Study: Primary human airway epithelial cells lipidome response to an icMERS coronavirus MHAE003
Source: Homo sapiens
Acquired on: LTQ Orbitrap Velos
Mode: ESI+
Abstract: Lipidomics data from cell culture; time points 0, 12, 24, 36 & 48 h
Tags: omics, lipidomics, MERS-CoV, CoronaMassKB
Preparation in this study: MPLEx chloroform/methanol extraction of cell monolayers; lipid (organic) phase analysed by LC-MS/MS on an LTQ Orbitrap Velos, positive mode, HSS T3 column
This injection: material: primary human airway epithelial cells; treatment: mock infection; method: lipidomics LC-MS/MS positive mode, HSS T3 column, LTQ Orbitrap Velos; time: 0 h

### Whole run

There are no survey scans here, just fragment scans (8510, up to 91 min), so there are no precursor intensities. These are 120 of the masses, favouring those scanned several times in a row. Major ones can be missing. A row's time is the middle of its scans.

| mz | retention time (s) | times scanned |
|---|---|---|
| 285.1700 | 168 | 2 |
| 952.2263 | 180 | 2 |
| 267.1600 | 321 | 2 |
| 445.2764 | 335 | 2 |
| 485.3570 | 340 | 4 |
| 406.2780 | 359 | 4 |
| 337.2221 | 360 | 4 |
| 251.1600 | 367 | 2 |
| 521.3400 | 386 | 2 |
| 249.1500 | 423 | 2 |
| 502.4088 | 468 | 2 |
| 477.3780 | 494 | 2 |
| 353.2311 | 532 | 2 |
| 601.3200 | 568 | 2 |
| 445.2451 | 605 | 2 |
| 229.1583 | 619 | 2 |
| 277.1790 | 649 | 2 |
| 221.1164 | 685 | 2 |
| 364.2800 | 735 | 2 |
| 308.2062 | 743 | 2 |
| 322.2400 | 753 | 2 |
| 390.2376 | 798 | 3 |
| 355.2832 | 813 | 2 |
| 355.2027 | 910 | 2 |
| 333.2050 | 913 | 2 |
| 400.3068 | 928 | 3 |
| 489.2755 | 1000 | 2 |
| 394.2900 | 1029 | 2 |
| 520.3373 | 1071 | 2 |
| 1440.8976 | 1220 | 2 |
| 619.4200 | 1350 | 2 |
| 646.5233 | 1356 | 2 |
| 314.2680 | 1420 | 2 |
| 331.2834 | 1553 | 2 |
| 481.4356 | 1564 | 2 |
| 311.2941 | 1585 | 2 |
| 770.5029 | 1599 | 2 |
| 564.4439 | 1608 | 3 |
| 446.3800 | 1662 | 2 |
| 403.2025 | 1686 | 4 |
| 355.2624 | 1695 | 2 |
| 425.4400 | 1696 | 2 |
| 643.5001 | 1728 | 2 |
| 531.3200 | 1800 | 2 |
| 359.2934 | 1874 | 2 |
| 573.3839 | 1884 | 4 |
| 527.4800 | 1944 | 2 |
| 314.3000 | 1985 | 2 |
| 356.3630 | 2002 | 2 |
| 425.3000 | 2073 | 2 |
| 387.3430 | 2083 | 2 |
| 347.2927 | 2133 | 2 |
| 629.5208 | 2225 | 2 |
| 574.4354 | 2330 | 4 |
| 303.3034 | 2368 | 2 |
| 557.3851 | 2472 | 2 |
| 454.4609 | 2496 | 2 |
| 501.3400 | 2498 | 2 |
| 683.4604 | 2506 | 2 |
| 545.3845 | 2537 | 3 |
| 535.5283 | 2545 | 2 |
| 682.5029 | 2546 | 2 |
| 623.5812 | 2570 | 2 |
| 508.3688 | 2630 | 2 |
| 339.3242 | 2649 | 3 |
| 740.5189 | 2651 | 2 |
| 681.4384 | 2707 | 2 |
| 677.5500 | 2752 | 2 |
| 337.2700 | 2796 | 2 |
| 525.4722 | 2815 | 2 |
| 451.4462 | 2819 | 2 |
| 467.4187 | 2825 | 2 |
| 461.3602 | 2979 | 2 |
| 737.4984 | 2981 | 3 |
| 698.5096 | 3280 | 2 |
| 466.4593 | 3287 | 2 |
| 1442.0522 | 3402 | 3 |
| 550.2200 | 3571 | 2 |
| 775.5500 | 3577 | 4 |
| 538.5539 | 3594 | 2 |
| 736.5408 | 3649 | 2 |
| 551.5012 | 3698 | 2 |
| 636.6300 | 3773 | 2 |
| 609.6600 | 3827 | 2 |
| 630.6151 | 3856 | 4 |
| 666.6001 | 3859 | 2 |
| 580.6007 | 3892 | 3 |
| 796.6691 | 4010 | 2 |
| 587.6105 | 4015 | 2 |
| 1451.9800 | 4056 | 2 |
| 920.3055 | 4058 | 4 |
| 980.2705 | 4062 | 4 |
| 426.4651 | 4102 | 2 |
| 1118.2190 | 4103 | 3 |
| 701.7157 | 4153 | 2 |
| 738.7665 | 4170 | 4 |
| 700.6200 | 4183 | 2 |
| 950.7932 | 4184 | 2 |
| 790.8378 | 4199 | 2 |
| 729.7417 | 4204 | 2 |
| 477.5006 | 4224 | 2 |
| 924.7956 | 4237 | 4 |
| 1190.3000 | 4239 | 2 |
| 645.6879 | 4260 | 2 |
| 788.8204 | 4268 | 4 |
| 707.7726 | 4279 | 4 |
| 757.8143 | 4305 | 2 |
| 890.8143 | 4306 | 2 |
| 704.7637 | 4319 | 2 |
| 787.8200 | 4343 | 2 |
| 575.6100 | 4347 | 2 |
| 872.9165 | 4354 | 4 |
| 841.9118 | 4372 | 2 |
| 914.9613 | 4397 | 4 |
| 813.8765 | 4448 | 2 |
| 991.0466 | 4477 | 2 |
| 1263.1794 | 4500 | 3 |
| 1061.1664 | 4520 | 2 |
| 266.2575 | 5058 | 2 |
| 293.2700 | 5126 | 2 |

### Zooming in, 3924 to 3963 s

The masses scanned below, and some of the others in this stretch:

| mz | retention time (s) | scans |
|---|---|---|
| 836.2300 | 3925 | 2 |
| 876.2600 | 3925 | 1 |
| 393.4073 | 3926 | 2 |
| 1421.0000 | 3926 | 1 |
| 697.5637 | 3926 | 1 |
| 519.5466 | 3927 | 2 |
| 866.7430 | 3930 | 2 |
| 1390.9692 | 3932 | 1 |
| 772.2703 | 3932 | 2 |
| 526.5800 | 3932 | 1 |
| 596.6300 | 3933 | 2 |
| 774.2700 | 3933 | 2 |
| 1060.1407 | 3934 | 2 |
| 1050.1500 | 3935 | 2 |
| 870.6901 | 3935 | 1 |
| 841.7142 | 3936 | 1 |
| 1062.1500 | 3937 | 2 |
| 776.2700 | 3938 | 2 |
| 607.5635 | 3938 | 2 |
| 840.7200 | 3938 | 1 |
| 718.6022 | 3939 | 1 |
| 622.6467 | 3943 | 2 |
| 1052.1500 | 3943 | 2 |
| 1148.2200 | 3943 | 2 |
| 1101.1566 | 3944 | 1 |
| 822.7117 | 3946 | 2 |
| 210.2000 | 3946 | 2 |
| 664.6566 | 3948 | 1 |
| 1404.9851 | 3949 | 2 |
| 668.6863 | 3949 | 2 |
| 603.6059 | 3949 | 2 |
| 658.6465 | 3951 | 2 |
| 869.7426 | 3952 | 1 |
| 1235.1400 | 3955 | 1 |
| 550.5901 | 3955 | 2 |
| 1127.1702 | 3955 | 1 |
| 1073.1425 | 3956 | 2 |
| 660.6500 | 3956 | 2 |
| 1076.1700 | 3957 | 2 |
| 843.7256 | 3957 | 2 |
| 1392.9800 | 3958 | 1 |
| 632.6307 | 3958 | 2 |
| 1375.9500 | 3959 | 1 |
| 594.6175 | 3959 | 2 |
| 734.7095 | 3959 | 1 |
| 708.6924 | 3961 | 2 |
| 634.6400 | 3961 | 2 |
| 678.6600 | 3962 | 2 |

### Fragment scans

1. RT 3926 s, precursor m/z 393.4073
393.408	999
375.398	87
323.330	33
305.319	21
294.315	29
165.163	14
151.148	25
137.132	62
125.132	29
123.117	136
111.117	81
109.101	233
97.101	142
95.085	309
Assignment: Likely formula C27H52O ([M+H]+, ion C27H53O+). (p = 0.86).
Peak assignments: 393.408 = precursor; 375.398 = C27H51+ loss of H2O; 323.330 = C22H43O+ loss of C5H10; 305.319 = C22H41+ loss of C5H12O; 165.163 = C12H21+; 151.148 = C11H19+; 137.132 = C10H17+; 125.132 = C9H17+; 123.117 = C9H15+; 111.117 = C8H15+; 109.101 = C8H13+; 97.101 = C7H13+; 95.085 = C7H11+
Possible structures for C27H52O [M+H]+ (probability): heptacos-18-en-2-one, CCCCCCCCC=CCCCCCCCCCCCCCCCC(C)=O (0.09); CCCCCCCCC=CCCCCCCCCCCCC(=O)CCCCC (in silico) (0.04); heptacos-18-en-10-one, CCCCCCCCC=CCCCCCCCC(=O)CCCCCCCCC (0.03); CCCCCCCCC=CCCCCCCCCCCCCCC(=O)CCC (in silico) (0.03); other (0.81)

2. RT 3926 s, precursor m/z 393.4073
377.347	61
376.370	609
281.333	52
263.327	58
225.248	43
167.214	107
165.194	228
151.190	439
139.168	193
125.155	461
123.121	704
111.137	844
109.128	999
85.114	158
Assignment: The ion is C27H53O+. This scan alone may not settle the call. Much of the strong signal is not assigned to this ion.

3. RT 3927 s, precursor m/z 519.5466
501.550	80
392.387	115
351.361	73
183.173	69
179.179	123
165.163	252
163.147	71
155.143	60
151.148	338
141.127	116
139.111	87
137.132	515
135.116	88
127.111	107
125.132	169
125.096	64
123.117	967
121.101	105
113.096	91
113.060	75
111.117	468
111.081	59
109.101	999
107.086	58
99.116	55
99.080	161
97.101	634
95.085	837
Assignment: Formula candidates: C36H71O+ 0.58. Top candidate: [M+H]+ of C36H70O. Assuming C36H71O+: peaks explained: 351.361 C24H47O+, 183.173 C12H23O+, 179.179 C13H23+, 165.163 C12H21+, 163.147 C12H19+, 155.143 C10H19O+, 151.148 C11H19+, 141.127 C9H17O+, 139.111 C9H15O+, 137.132 C10H17+, 135.116 C10H15+, 127.111 C8H15O+, 125.132 C9H17+, 125.096 C8H13O+, 123.117 C9H15+, 121.101 C9H13+, 113.096 C7H13O+, 111.117 C8H15+, 111.081 C7H11O+, 109.101 C8H13+, 107.086 C8H11+, 99.116 C7H15+, 99.080 C6H11O+, 97.101 C7H13+, 95.085 C7H11+.

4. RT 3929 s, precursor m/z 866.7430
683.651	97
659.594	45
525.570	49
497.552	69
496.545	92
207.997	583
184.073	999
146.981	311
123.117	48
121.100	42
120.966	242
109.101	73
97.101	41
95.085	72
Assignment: By mass alone: 109.101 C8H13+, 95.085 C7H11+.

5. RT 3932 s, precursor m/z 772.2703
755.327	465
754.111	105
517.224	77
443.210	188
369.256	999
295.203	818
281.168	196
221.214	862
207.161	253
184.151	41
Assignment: Likely siloxane background ion. This scan alone may not settle the call. (p = 0.93)

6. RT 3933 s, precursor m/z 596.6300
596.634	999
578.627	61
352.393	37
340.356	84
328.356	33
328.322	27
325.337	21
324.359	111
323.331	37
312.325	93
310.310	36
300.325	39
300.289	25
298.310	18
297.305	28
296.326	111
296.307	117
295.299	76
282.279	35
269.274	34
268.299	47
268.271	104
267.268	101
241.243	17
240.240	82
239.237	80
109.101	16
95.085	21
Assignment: Likely inorganic or metal-containing ion. This scan alone may not settle the call. (p = 0.78)

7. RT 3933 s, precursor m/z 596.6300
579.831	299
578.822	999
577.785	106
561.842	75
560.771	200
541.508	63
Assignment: Likely inorganic or metal-containing ion. This scan alone may not settle the call. (p = 0.78)

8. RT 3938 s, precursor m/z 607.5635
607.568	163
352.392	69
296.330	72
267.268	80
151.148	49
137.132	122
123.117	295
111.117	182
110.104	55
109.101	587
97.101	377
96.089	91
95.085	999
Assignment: The ion is C39H75O4+. (p = 1.00). Likely class: Glycerolipids.
Peak assignments: 607.568 = precursor; 267.268 = C18H35O+; 151.148 = C11H19+; 137.132 = C10H17+; 123.117 = C9H15+; 111.117 = C8H15+; 109.101 = C8H13+; 97.101 = C7H13+; 95.085 = C7H11+

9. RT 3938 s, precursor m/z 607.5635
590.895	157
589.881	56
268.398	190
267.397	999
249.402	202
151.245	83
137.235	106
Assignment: The ion is C39H75O4+. This scan alone may not settle the call.

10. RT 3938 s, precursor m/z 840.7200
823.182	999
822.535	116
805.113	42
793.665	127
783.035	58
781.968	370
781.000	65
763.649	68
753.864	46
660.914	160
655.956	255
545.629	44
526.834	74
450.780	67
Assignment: Best ion formula, uncertain: C50H98NO8+. This scan alone may not settle the call. Much of the strong signal is not assigned to this ion.

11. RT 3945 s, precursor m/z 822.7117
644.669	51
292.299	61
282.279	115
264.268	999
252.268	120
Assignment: Tentatively the lipid HexCer 44:1;O2 (C50H97NO8, [M+H-H2O]+). (p = 0.51).
Peak assignments: 644.669 = C44H86NO+; 292.299 = C20H38N+; 282.279 = C18H36NO+; 264.268 = C18H34N+; 252.268 = C17H34N+

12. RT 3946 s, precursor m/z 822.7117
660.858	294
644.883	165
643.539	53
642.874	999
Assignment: The ion is C50H96NO7+. This scan alone may not settle the call. Much of the strong signal is not assigned to this ion.

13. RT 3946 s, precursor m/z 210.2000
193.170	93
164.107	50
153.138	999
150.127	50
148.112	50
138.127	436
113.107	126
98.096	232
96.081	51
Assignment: Unknown.

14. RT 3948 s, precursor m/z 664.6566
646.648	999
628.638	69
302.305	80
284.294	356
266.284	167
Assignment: Tentatively the lipid Cer 43:1;O2 (C43H85NO3, [M+H]+). (p = 0.60).
Peak assignments: 646.648 = C43H84NO2+ loss of H2O; 628.638 = C43H82NO+ loss of 2 H2O; 302.305 = C18H40NO2+; 284.294 = C18H38NO+; 266.284 = C18H36N+

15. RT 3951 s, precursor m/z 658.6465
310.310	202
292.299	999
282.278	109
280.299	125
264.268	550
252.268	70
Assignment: Lipid: Cer 44:2;O2 (C44H85NO3, [M+H-H2O]+).
Peak assignments: 310.310 = C20H40NO+; 292.299 = C20H38N+; 282.278 = C18H36NO+; 280.299 = C19H38N+; 264.268 = C18H34N+; 252.268 = C17H34N+

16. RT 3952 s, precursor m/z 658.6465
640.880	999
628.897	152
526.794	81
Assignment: The ion is C44H84NO2+. This scan alone may not settle the call. Much of the strong signal is not assigned to this ion.

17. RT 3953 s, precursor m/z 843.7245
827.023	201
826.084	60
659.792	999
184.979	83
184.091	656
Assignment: Best ion formula, uncertain: C49H100N2O6P+. This scan alone may not settle the call. Much of the strong signal is not assigned to this ion.

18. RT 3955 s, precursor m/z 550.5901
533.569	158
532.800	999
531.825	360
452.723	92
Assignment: The ion is C37H76NO+.

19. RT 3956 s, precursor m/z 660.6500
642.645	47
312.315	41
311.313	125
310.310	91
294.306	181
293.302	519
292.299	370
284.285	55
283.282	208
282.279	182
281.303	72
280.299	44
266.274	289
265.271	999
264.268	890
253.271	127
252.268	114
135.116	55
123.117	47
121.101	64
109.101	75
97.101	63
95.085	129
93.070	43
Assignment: By mass alone: 135.116 C10H15+, 121.101 C9H13+, 109.101 C8H13+, 97.101 C7H13+, 95.085 C7H11+.

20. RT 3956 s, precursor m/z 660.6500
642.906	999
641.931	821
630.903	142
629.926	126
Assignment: Likely inorganic or metal-containing ion. (p = 0.80)

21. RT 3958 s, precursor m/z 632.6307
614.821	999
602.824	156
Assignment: The ion is C42H82NO2+. This scan alone may not settle the call. Much of the strong signal is not assigned to this ion.

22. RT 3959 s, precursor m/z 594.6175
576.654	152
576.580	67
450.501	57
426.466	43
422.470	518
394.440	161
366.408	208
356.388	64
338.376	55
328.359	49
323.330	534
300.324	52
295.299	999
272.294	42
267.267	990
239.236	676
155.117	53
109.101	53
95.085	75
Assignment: Formula candidates: C39H80NO2+ 0.79. Top candidate: [M+H]+ of C39H79NO2. Assuming C39H80NO2+: assigned ions: 450.501 C31H64N+, 426.466 C28H60NO+, 422.470 C29H60N+, 394.440 C27H56N+, 366.408 C25H52N+, 356.388 C23H50NO+, 338.376 C23H48N+, 328.359 C21H46NO+, 323.330 C22H43O+, 300.324 C19H42NO+, 295.299 C20H39O+, 272.294 C17H38NO+, 267.267 C18H35O+, 239.236 C16H31O+, 109.101 C8H13+, 95.085 C7H11+.

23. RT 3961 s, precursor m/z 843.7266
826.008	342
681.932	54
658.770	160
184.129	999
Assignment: Best ion formula, uncertain: C49H100N2O6P+. This scan alone may not settle the call. Much of the strong signal is not assigned to this ion.

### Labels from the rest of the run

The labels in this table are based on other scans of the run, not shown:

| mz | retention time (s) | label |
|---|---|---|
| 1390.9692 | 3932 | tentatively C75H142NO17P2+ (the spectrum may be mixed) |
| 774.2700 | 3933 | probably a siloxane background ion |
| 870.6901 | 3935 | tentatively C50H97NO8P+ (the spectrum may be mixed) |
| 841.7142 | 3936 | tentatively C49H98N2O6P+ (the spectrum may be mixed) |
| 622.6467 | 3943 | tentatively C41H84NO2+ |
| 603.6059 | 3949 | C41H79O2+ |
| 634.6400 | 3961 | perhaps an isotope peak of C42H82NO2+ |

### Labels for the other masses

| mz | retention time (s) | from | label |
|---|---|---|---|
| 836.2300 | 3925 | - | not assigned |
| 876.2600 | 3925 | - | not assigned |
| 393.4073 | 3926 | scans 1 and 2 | probably C27H52O [M+H]+ |
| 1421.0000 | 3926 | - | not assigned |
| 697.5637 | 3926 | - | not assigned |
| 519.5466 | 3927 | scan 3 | not assigned |
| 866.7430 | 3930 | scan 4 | not assigned |
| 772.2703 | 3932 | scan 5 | probably a siloxane background ion |
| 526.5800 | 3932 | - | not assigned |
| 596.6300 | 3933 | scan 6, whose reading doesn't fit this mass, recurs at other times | not assigned (perhaps background, or a peak's tail) |
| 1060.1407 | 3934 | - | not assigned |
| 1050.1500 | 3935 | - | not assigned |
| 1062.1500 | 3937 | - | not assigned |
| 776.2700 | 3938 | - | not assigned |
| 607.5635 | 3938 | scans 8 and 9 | C39H75O4+ |
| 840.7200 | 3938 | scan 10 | tentatively C50H98NO8+ (the spectrum may be mixed) |
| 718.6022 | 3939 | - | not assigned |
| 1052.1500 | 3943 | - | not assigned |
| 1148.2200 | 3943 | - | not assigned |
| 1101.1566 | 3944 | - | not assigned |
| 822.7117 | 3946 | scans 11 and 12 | tentatively HexCer 44:1;O2, C50H97NO8 [M+H-H2O]+ |
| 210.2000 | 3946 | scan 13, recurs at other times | not assigned (perhaps background, or a peak's tail) |
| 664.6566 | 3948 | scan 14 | tentatively Cer 43:1;O2, C43H85NO3 [M+H]+ |
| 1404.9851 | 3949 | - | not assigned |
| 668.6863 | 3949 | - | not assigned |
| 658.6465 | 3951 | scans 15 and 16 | Cer 44:2;O2, C44H85NO3 [M+H-H2O]+ |
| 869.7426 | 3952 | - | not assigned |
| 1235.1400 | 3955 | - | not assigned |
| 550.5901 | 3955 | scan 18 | probably C37H76NO+ |
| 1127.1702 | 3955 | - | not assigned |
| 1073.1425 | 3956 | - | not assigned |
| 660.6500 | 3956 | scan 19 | not assigned |
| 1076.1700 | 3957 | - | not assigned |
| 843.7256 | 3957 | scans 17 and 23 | tentatively C49H100N2O6P+ (the spectrum may be mixed) |
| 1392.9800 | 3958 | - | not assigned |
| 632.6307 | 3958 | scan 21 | probably C42H82NO2+ (the spectrum may be mixed) |
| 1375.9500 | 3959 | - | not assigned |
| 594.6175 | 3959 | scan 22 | not assigned |
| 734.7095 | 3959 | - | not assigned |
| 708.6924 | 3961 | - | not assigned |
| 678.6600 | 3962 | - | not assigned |